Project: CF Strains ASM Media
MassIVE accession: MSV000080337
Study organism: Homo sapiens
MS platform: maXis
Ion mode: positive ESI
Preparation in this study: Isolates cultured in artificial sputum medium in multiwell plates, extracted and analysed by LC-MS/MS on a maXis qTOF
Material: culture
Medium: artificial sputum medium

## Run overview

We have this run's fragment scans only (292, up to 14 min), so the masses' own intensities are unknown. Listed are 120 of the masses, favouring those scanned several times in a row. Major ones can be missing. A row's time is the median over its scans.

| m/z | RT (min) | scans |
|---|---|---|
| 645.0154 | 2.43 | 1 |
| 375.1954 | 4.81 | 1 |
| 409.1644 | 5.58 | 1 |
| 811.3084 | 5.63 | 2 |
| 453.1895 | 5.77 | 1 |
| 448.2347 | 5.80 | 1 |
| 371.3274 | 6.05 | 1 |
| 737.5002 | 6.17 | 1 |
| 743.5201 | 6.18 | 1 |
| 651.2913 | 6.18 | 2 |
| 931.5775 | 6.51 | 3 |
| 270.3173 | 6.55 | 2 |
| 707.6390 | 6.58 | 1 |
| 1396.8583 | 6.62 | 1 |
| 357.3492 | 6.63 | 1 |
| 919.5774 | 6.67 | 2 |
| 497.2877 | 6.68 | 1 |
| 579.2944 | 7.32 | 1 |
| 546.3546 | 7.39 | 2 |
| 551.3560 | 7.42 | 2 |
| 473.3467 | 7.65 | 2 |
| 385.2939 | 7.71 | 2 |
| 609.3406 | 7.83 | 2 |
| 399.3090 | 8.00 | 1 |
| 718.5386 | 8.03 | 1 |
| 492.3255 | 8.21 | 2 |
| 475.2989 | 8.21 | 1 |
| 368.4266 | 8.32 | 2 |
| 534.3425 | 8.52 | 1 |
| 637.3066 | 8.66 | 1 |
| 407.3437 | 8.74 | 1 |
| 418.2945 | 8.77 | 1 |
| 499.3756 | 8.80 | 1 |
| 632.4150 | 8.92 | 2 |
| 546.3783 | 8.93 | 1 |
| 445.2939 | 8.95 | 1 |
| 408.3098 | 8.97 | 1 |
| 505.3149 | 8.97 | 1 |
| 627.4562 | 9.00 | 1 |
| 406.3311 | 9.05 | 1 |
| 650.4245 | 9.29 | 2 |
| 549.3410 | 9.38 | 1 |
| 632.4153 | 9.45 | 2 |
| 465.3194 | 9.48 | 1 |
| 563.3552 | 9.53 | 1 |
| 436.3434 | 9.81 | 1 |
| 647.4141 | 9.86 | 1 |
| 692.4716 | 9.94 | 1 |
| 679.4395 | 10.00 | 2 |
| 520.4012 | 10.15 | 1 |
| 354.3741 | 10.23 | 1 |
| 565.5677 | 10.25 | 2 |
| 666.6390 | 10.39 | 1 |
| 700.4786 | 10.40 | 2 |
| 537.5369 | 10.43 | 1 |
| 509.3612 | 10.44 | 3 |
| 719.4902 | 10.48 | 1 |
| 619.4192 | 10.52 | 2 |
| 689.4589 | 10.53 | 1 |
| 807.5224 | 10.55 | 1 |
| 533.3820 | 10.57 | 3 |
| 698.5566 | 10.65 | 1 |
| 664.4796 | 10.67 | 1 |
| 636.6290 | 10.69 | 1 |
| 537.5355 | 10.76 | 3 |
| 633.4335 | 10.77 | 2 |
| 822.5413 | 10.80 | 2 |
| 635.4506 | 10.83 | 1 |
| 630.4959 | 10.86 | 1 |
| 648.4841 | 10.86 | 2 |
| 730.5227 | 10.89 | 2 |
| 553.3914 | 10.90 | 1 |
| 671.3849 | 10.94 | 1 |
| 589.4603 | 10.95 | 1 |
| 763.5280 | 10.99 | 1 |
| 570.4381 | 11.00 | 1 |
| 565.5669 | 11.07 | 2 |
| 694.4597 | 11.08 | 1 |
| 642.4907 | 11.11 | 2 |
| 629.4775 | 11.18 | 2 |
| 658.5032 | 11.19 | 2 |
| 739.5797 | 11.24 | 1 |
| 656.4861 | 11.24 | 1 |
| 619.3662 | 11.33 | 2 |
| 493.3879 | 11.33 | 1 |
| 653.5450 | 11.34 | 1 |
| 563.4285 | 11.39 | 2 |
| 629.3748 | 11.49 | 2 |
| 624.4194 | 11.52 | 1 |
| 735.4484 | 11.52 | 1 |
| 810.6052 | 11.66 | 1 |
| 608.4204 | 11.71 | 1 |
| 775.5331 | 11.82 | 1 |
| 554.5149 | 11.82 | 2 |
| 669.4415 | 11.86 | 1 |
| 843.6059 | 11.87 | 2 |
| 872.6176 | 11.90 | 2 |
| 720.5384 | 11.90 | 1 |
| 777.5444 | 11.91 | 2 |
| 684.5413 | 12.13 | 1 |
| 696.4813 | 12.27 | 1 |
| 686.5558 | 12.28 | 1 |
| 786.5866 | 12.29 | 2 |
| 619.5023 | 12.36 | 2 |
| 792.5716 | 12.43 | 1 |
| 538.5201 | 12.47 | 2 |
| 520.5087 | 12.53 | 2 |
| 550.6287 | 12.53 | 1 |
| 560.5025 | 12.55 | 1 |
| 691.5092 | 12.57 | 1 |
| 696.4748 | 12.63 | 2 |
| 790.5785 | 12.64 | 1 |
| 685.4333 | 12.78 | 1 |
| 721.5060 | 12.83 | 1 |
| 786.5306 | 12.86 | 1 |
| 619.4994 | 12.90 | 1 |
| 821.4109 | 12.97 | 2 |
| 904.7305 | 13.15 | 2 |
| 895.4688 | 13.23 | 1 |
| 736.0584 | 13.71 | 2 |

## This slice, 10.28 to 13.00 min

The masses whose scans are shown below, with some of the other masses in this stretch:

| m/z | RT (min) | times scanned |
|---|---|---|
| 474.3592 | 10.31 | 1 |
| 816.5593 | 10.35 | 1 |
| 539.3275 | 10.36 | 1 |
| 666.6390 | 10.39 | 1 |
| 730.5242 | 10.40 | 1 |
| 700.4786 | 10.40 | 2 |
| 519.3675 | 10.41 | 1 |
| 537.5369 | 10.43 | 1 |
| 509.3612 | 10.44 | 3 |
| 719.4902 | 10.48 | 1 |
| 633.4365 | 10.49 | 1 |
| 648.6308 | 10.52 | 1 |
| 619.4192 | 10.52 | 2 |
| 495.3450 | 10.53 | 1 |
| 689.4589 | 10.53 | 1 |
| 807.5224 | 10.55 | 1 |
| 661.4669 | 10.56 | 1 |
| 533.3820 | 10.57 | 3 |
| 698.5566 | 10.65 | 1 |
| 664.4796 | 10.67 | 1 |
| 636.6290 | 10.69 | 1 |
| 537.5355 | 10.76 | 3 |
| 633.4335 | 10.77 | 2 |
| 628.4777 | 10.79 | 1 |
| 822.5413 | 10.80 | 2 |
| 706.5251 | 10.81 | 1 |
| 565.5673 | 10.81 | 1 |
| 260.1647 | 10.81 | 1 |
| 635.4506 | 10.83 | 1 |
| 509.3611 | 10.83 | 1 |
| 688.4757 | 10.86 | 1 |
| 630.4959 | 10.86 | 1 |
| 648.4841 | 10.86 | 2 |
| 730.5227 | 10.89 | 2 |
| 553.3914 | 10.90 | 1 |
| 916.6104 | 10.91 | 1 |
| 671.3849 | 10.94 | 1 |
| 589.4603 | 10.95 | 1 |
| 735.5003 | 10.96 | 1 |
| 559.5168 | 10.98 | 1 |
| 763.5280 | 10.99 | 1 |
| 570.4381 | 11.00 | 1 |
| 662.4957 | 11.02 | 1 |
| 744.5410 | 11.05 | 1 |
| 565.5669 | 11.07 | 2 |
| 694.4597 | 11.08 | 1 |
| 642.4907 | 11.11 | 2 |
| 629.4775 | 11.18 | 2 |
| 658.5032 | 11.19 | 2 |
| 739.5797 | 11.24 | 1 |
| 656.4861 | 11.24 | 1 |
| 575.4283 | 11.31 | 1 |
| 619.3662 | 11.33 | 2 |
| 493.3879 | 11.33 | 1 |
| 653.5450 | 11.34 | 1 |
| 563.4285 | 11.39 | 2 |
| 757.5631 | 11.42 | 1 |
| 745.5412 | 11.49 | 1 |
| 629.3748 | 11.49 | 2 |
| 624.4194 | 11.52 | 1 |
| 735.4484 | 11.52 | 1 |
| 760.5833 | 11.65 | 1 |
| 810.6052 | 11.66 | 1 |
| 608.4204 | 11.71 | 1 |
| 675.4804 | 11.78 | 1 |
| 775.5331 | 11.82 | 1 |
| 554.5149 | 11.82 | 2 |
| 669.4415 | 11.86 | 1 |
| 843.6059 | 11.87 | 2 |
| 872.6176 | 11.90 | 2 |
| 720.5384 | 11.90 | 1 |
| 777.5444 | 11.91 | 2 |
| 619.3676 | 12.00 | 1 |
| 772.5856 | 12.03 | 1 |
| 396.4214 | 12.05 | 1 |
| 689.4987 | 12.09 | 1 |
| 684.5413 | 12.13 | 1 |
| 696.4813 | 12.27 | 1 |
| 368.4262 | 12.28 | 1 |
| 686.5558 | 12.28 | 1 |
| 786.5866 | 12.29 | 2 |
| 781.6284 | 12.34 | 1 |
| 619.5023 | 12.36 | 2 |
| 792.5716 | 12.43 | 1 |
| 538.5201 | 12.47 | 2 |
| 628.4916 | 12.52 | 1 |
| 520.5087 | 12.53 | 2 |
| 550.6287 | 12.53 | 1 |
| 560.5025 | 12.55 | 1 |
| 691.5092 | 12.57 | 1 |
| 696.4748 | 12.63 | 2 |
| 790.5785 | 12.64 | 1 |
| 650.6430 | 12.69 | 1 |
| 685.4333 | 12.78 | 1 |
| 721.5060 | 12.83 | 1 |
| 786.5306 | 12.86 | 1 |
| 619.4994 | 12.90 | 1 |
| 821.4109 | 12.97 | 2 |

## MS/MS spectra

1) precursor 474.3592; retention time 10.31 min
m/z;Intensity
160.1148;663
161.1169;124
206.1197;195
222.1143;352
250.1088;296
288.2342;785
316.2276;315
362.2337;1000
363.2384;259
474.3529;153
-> Best ion formula, uncertain: C29H48NO4+. Estimated probability 0.81. Class: Piperidines.
Annotated peaks: 222.1143: C12H16NO3+ | 250.1088: C13H16NO4+ | 288.2342: C19H30NO+ | 316.2276: C20H30NO2+ | 362.2337: C21H32NO4+ | 474.3529: precursor

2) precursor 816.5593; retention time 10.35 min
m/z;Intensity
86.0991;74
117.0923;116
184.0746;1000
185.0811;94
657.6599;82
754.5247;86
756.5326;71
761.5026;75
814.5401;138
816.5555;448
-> By mass alone: 117.0923 C6H13O2+. No formula scored well. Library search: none.

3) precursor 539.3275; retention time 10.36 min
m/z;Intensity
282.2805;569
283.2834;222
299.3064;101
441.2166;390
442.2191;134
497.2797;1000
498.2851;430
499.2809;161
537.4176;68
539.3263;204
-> Best ion formula, uncertain: C31H49NaO4P+. Another ion of the same compound would help confirm this. Estimated probability 0.72.
Annotated peaks: 441.2166: C24H35NaO4P+ (loss of C7H14) | 497.2797: C28H43NaO4P+ (loss of C3H6) | 539.3263: precursor

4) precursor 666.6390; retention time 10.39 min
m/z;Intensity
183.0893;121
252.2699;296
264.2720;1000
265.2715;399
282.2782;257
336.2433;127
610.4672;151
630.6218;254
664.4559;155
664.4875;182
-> Best ion formula, uncertain: C42H84NO4+. Much of the strong signal is not assigned to this ion.

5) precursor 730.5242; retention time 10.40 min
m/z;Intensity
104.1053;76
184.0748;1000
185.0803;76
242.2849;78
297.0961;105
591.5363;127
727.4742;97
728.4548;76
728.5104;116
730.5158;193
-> Formula candidates: C43H72NO8+ 0.22. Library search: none.

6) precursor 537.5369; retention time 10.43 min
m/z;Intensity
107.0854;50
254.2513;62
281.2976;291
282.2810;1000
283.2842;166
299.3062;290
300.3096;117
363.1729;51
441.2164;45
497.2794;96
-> Tentatively N-[2-(hexadecanoylamino)ethyl]hexadecanamide, CCCCCCCCCCCCCCCC(=O)NCCNC(=O)CCCCCCCCCCCCCCC or a related isomer (C34H68N2O2, [M+H]+). A better scan would help confirm this. Estimated probability 0.56.
Annotated peaks: 107.0854: C8H11+ | 281.2976: C18H37N2+ | 282.2810: C18H36NO+ | 299.3062: C18H39N2O+

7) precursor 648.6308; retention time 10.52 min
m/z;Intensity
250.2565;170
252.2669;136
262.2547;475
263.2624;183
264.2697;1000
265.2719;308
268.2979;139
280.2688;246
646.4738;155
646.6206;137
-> [M+H]+ of Cer 42:2;O2, C42H81NO3 (rule-based lipid annotation). Only the total of carbons and double bonds is known.
Annotated peaks: 252.2669: C17H34N+ | 262.2547: C18H32N+ | 264.2697: C18H34N+ | 268.2979: C18H38N+

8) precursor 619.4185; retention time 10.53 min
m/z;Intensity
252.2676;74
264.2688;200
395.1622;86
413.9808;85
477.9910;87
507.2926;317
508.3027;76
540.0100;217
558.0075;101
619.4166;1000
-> No formula scored well. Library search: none.

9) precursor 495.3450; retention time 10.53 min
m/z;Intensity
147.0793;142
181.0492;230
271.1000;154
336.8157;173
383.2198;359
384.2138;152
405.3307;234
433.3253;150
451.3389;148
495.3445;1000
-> Best ion formula, uncertain: C30H48NaO4+.

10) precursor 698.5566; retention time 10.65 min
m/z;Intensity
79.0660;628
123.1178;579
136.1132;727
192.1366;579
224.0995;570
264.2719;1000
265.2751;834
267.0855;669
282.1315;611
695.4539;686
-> Best ion formula, uncertain: C40H76NO8+.

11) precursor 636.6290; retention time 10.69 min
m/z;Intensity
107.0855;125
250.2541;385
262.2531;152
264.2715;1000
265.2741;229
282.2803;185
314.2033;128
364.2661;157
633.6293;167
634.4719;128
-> ceramide; Cer 41:1;O2; C41H81NO3; [M+H]+.
Annotated peaks: 107.0855: C8H11+ | 250.2541: C17H32N+ | 262.2531: C18H32N+ | 282.2803: C18H36NO+

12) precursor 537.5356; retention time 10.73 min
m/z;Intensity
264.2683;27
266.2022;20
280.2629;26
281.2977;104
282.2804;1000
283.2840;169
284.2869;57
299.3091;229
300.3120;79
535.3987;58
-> Ion C34H69N2O2+, likely [M+H]+ of C34H68N2O2; structure open. A better scan would help confirm this. Estimated probability 0.76.
Annotated peaks: 282.2804: C18H36NO+
Ranked candidates for C34H68N2O2 [M+H]+: 27% N-[2-(hexadecanoylamino)ethyl]hexadecanamide, CCCCCCCCCCCCCCCC(=O)NCCNC(=O)CCCCCCCCCCCCCCC | 3% 2-hexyl-N-[2-(2-hexyldecanoylamino)ethyl]decanamide, CCCCCCCCC(CCCCCC)C(=O)NCCNC(=O)C(CCCCCC)CCCCCCCC | 70% none of these

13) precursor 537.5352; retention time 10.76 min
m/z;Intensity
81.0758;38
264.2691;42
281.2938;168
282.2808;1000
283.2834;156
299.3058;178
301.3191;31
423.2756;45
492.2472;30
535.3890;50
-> Tentatively N-[2-(hexadecanoylamino)ethyl]hexadecanamide, CCCCCCCCCCCCCCCC(=O)NCCNC(=O)CCCCCCCCCCCCCCC or a related isomer (C34H68N2O2, [M+H]+). Estimated probability 0.68. Class: Fatty Acyls.
Annotated peaks: 264.2691: C18H34N+ | 281.2938: C18H37N2+ | 282.2808: C18H36NO+ | 299.3058: C18H39N2O+

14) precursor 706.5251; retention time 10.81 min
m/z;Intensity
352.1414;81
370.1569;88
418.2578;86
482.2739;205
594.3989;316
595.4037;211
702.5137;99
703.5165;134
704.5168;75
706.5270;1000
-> Best ion formula, uncertain: C41H72NO8+.
Annotated peaks: 352.1414: C17H22NO7+ | 418.2578: C24H36NO5+ | 482.2739: C25H40NO8+ | 594.3989: C33H56NO8+ | 706.5270: precursor

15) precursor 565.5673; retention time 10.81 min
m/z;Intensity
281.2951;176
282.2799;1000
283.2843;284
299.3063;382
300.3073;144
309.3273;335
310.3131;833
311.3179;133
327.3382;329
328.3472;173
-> Best ion formula, uncertain: C36H73N2O2+. Estimated probability 0.61.
Annotated peaks: 281.2951: C18H37N2+ | 282.2799: C18H36NO+ | 299.3063: C18H39N2O+ | 309.3273: C20H41N2+ | 310.3131: C20H40NO+ | 327.3382: C20H43N2O+
Ranked candidates for C36H72N2O2 [M+H]+: 29% N-[2-(hexadecanoylamino)ethyl]octadecanamide, CCCCCCCCCCCCCCCCCC(=O)NCCNC(=O)CCCCCCCCCCCCCCC | 11% N-[4-(hexadecanoylamino)butyl]hexadecanamide, CCCCCCCCCCCCCCCC(=O)NCCCCNC(=O)CCCCCCCCCCCCCCC | 60% none of these

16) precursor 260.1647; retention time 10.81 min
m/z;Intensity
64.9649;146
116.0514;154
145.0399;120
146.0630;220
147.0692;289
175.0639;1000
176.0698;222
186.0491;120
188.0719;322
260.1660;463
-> [M+H]+ of C16H21NO2; best candidate, uncertain: 2-heptyl-3-hydroxy-4(1H)-Quinolone, CCCCCCCc1nc2ccccc2c(O)c1O. Estimated probability 0.56. Class: Quinolines and derivatives.
Annotated peaks: 188.0719: C11H10NO2+ (loss of C5H12) | 260.1660: precursor
Ranked candidates for C16H21NO2 [M+H]+: 56% 2-heptyl-3-hydroxy-4(1H)-Quinolone, CCCCCCCc1nc2ccccc2c(O)c1O | 44% none of these

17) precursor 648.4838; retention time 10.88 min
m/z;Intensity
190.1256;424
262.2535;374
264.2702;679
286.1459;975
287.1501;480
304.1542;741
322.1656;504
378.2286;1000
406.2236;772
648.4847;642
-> No formula scored well. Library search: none.

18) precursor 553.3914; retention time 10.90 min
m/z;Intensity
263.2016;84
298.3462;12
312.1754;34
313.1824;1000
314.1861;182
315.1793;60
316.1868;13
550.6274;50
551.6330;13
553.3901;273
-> Ion C30H58NaO5S+, likely [M+Na]+ of C30H58O5S; structure open. Estimated probability 0.71.
Annotated peaks: 263.2016: C17H27O2+ | 553.3901: precursor
Ranked candidates for C30H58O5S [M+Na]+: 37% Didodecyl 3,3'-sulphinylbispropionate, CCCCCCCCCCCCOC(=O)CC[S+]([O-])CCC(=O)OCCCCCCCCCCCC | 63% none of these

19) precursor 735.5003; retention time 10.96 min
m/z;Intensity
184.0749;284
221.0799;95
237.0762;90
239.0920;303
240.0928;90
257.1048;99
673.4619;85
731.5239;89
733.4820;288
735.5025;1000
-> No formula scored well. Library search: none.

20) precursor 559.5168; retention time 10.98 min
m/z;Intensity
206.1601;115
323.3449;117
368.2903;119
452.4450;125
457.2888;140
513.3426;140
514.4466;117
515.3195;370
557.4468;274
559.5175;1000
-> Best ion formula, uncertain: C34H68N2NaO2+. Another ion of the same compound would help confirm this.

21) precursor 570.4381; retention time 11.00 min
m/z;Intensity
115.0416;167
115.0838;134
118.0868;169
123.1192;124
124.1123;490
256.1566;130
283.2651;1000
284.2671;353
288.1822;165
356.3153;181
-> Best ion formula, uncertain: C32H60NO7+. Estimated probability 0.58.
Annotated peaks: 118.0868: C5H12NO2+ | 124.1123: C8H14N+ | 256.1566: C13H22NO4+ | 283.2651: C18H35O2+ | 288.1822: C14H26NO5+ | 356.3153: C21H42NO3+

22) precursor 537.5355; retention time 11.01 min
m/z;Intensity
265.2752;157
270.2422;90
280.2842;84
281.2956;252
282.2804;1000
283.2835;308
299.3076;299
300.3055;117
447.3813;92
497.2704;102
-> Best ion formula, uncertain: C34H69N2O2+. Estimated probability 0.60.
Annotated peaks: 270.2422: C16H32NO2+ | 281.2956: C18H37N2+ | 282.2804: C18H36NO+ | 299.3076: C18H39N2O+
Ranked candidates for C34H68N2O2 [M+H]+: 20% N-[2-(hexadecanoylamino)ethyl]hexadecanamide, CCCCCCCCCCCCCCCC(=O)NCCNC(=O)CCCCCCCCCCCCCCC | 3% 2-hexyl-N-[2-(2-hexyldecanoylamino)ethyl]decanamide, CCCCCCCCC(CCCCCC)C(=O)NCCNC(=O)C(CCCCCC)CCCCCCCC | 77% none of these

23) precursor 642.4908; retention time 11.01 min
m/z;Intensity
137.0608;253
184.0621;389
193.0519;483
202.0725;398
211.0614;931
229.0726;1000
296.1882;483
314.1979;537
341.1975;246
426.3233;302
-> No formula scored well. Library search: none.

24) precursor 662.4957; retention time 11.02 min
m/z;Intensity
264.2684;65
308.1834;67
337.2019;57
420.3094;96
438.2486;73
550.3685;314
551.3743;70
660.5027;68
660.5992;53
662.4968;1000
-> Best ion formula, uncertain: C37H69NNaO7+. Another ion of the same compound would help confirm this. Estimated probability 0.72.
Annotated peaks: 337.2019: C19H29O5+ | 438.2486: C21H37NNaO7+ | 550.3685: C29H53NNaO7+ | 662.4968: precursor

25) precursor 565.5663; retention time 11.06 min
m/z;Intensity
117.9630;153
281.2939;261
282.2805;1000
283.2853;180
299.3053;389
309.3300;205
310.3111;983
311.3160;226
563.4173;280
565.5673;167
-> Best ion formula, uncertain: C36H73N2O2+. Estimated probability 0.57.
Annotated peaks: 281.2939: C18H37N2+ | 282.2805: C18H36NO+ | 299.3053: C18H39N2O+ | 310.3111: C20H40NO+ | 565.5673: precursor
Ranked candidates for C36H72N2O2 [M+H]+: 29% N-[2-(hexadecanoylamino)ethyl]octadecanamide, CCCCCCCCCCCCCCCCCC(=O)NCCNC(=O)CCCCCCCCCCCCCCC | 4% N-[4-(hexadecanoylamino)butyl]hexadecanamide, CCCCCCCCCCCCCCCC(=O)NCCCCNC(=O)CCCCCCCCCCCCCCC | 67% none of these

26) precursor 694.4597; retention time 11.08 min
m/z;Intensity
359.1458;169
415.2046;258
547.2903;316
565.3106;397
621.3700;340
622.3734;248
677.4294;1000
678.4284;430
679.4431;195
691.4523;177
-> Neutral losses: NH3 to 677.4294. Formula candidates: C37H64N3O9+ 0.17. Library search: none.

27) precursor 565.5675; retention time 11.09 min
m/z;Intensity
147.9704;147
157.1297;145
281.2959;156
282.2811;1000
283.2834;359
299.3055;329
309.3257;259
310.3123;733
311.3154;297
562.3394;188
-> Best ion formula, uncertain: C36H73N2O2+.

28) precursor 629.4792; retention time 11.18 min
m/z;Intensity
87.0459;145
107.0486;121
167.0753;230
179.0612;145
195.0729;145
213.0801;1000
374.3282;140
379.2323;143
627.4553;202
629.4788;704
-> Best ion formula, uncertain: C37H66NaO6+. A better scan would help confirm this. Much of the strong signal is not assigned to this ion.

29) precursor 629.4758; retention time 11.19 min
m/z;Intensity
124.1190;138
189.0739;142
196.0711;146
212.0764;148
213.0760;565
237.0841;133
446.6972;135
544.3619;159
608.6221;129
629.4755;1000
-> Best ion formula, uncertain: C37H66NaO6+. A better scan would help confirm this.

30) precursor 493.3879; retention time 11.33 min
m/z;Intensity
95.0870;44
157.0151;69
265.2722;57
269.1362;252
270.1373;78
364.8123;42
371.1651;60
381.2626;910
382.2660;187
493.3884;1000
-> Ion C28H54NaO5+, likely [M+Na]+ of C28H54O5; structure open. Estimated probability 0.78.
Annotated peaks: 381.2626: C20H38NaO5+ | 493.3884: precursor
Ranked candidates for C28H54O5 [M+Na]+: 21% 2-ethylhexyl 6-[6-(2-ethylhexoxy)-6-oxohexoxy]hexanoate, CCCCC(CC)COC(=O)CCCCCOCCCCCC(=O)OCC(CC)CCCC | 3% CCCCC(CC)COC(=O)CC(OCC(CC)CCCC)C(=O)OCC(CC)CCCC (in silico) | 76% none of these

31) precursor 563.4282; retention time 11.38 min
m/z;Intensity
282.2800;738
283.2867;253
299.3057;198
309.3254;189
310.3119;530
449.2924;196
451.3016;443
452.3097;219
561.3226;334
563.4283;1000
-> Best ion formula, uncertain: C29H59N2O8+. A better scan would help confirm this.

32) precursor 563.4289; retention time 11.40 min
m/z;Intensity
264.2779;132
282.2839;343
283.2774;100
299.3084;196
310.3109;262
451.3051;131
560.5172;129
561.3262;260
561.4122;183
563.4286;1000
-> Best ion formula, uncertain: C29H59N2O8+. A better scan would help confirm this.

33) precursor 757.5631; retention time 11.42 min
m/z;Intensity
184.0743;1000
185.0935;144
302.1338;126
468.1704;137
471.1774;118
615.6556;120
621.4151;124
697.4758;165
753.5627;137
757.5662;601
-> Tentatively the lipid PC 34:3 (C42H78NO8P, [M+H]+). The selected precursor is its M+1 isotope peak. Estimated probability 0.52.

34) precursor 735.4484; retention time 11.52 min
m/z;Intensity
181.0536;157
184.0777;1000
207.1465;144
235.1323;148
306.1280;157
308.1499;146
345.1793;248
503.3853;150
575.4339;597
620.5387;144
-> No formula scored well. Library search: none.

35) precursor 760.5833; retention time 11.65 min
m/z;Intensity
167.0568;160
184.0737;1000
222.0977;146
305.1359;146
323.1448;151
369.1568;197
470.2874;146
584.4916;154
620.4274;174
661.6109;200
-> Level 3: PC 34:1 | C42H82NO8P | [M+H]+.
Annotated peaks: 184.0737: C5H15NO4P+ | 470.2874: C21H45NO8P+ | 620.4274: C32H63NO8P+

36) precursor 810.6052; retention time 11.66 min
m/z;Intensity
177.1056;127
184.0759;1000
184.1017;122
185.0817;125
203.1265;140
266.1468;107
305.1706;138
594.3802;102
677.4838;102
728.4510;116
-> Ion C46H85NO8P+, likely [M+H]+ of C46H84NO8P; structure open. Estimated probability 0.88. Class: Glycerophospholipids.
Annotated peaks: 184.0759: C12H10NO+ | 203.1265: C10H19O4+

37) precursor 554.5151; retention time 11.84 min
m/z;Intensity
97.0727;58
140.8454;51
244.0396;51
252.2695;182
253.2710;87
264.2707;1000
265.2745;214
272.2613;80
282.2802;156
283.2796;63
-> Ion C34H68NO4+, likely [M+H]+ of C34H67NO4; structure open. Estimated probability 0.93.
Annotated peaks: 252.2695: C17H34N+ | 264.2707: C18H34N+ | 282.2802: C18H36NO+

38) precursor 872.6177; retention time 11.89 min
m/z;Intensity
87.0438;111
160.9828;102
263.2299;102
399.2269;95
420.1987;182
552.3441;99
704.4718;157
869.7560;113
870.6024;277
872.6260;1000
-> By mass alone: 87.0438 C4H7O2+. No formula scored well. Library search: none.

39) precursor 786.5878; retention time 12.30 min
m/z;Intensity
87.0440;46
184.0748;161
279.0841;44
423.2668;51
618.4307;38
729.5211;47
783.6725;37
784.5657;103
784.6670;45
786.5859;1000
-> By mass alone: 87.0440 C4H7O2+. No formula scored well. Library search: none.

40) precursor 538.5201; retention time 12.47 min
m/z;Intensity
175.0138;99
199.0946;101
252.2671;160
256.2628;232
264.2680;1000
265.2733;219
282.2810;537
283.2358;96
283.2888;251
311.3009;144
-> Cer 18:1;O2/16:0, C34H67NO3, [M+H]+; ceramide by its class-specific fragments. Double-bond positions are not determined.
Annotated peaks: 252.2671: C17H34N+ | 256.2628: C16H34NO+ | 264.2680: C18H34N+ | 282.2810: C18H36NO+

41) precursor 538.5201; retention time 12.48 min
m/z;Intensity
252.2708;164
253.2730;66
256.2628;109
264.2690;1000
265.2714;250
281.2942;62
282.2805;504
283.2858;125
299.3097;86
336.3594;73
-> The fragments point to ceramide: Cer 18:1;O2/16:0, C34H67NO3, [M+H]+.
Annotated peaks: 252.2708: C17H34N+ | 256.2628: C16H34NO+ | 264.2690: C18H34N+ | 282.2805: C18H36NO+

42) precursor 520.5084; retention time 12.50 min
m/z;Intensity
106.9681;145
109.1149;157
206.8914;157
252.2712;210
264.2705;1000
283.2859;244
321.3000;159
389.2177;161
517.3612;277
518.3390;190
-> Cer 18:1;O2/16:0, C34H67NO3, [M+H-H2O]+; ceramide by its class-specific fragments. Double-bond positions are not determined.
Annotated peaks: 264.2705: C18H34N+

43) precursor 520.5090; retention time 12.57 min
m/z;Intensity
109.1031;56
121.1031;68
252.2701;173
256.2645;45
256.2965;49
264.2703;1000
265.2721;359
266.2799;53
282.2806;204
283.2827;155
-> [M+H-H2O]+ of Cer 18:1;O2/16:0, C34H67NO3 (rule-based lipid annotation). Double-bond positions are not determined.
Annotated peaks: 252.2701: C17H34N+ | 256.2645: C16H34NO+ | 264.2703: C18H34N+ | 282.2806: C18H36NO+

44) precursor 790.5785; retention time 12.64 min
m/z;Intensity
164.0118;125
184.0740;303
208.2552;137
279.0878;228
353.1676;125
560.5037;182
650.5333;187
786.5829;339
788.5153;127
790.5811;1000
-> Lipid: PC O-38:7 (C46H80NO7P, [M+H]+). Only the total of carbons and double bonds is known.
Annotated peaks: 184.0740: C5H15NO4P+ | 560.5037: C36H66NO3+ | 790.5811: precursor

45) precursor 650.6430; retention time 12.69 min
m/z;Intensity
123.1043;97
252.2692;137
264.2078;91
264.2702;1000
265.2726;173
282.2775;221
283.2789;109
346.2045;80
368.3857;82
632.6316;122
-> Cer 18:1;O2/24:0, C42H83NO3, [M+H]+; ceramide by its class-specific fragments.
Annotated peaks: 252.2692: C17H34N+ | 264.2702: C18H34N+ | 282.2775: C18H36NO+ | 368.3857: C24H50NO+ | 632.6316: C42H82NO2+ (loss of H2O)

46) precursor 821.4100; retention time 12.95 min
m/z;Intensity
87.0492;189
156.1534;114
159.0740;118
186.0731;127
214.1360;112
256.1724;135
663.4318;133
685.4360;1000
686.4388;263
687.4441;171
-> No formula scored well. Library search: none.

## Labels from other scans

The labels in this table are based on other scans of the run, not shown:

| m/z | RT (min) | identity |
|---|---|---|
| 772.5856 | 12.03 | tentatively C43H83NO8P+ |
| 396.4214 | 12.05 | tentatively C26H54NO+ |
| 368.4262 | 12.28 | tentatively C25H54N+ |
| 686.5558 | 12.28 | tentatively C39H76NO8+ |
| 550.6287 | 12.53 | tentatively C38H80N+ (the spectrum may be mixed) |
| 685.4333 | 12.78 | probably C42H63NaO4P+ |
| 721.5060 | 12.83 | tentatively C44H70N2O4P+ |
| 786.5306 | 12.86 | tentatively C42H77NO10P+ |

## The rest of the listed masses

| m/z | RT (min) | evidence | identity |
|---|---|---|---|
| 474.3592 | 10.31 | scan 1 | tentatively C29H48NO4+ |
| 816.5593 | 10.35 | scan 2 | unknown |
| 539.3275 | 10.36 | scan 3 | tentatively C31H49NaO4P+ |
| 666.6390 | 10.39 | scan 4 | tentatively C42H84NO4+ (the spectrum may be mixed) |
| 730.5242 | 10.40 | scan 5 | unknown |
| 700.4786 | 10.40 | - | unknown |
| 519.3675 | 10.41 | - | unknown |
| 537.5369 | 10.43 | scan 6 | tentatively N-[2-(hexadecanoylamino)ethyl]hexadecanamide or an isomer, C34H68N2O2 [M+H]+, usually a lab contaminant |
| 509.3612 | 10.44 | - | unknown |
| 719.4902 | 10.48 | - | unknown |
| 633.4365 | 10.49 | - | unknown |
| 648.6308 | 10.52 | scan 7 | Cer 42:2;O2, C42H81NO3 [M+H]+ |
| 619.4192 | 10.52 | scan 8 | unknown |
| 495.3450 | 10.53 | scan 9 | tentatively C30H48NaO4+ |
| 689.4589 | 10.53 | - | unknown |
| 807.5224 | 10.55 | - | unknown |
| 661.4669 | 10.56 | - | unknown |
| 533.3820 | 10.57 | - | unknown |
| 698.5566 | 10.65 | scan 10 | tentatively C40H76NO8+ |
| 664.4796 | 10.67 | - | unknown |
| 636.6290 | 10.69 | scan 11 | Cer 41:1;O2, C41H81NO3 [M+H]+ |
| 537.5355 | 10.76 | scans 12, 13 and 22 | tentatively N-[2-(hexadecanoylamino)ethyl]hexadecanamide or an isomer, C34H68N2O2 [M+H]+, usually a lab contaminant |
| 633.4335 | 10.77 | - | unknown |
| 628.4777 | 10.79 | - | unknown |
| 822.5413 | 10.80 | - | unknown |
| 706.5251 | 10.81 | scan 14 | tentatively C41H72NO8+ |
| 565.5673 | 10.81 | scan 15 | tentatively C36H73N2O2+ |
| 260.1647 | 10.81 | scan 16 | tentatively 2-heptyl-3-hydroxy-4(1H)-Quinolone, C16H21NO2 [M+H]+ |
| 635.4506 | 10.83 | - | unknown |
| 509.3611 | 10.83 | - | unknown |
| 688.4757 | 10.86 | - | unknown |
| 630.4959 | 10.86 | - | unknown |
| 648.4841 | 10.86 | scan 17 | unknown |
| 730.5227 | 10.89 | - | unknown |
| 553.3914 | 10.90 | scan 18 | probably C30H58O5S [M+Na]+ |
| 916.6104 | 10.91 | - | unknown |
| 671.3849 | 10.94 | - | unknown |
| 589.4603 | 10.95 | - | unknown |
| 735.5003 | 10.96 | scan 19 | unknown |
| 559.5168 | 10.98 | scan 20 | tentatively C34H68N2NaO2+ |
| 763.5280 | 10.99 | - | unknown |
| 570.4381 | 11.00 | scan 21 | tentatively C32H60NO7+ |
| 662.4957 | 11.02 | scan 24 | tentatively C37H69NNaO7+ |
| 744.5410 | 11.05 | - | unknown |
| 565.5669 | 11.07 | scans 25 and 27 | tentatively C36H73N2O2+ |
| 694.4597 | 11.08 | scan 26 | unknown |
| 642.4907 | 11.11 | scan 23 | unknown |
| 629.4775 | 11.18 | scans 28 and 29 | tentatively C37H66NaO6+ (the spectrum may be mixed) |
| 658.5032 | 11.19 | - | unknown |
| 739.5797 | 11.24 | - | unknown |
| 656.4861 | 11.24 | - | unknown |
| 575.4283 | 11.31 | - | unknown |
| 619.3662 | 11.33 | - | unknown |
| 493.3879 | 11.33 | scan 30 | probably C28H54O5 [M+Na]+ |
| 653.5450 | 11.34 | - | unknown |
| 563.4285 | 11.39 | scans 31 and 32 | tentatively C29H59N2O8+ |
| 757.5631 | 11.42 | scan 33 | perhaps an isotope peak of C42H79NO8P+ |
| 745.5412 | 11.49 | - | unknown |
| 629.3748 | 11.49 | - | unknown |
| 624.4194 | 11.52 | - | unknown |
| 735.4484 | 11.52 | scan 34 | unknown |
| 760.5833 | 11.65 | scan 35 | PC 34:1, C42H82NO8P [M+H]+ |
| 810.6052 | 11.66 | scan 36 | probably C46H84NO8P [M+H]+ |
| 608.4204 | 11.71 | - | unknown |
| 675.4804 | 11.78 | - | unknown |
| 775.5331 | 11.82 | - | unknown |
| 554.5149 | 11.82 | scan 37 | probably C34H67NO4 [M+H]+ |
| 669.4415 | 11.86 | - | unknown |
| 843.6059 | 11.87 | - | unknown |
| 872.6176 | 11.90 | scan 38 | unknown |
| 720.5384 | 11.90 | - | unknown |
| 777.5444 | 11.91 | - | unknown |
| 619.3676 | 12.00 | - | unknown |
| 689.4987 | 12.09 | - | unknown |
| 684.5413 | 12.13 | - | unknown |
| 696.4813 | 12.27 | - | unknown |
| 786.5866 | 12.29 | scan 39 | unknown |
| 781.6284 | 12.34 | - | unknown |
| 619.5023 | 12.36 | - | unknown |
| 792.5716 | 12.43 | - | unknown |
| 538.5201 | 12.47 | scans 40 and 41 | Cer 18:1;O2/16:0, C34H67NO3 [M+H]+ |
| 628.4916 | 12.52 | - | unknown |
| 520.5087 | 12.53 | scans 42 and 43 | Cer 18:1;O2/16:0, C34H67NO3 [M+H-H2O]+ |
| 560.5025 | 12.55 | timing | probably [M+Na]+ of the molecule that gives 538.5201 (Cer 18:1;O2/16:0) |
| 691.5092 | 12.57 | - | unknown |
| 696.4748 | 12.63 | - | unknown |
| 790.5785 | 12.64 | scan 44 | PC O-38:7, C46H80NO7P [M+H]+ |
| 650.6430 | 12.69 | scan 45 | Cer 18:1;O2/24:0, C42H83NO3 [M+H]+ |
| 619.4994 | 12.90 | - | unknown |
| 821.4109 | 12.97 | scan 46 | unknown |

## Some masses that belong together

- At 12.47 min, 2 masses probably come from one molecule, Cer 18:1;O2/16:0 (C34H67NO3): 538.5201 [M+H]+ and 560.5025 [M+Na]+.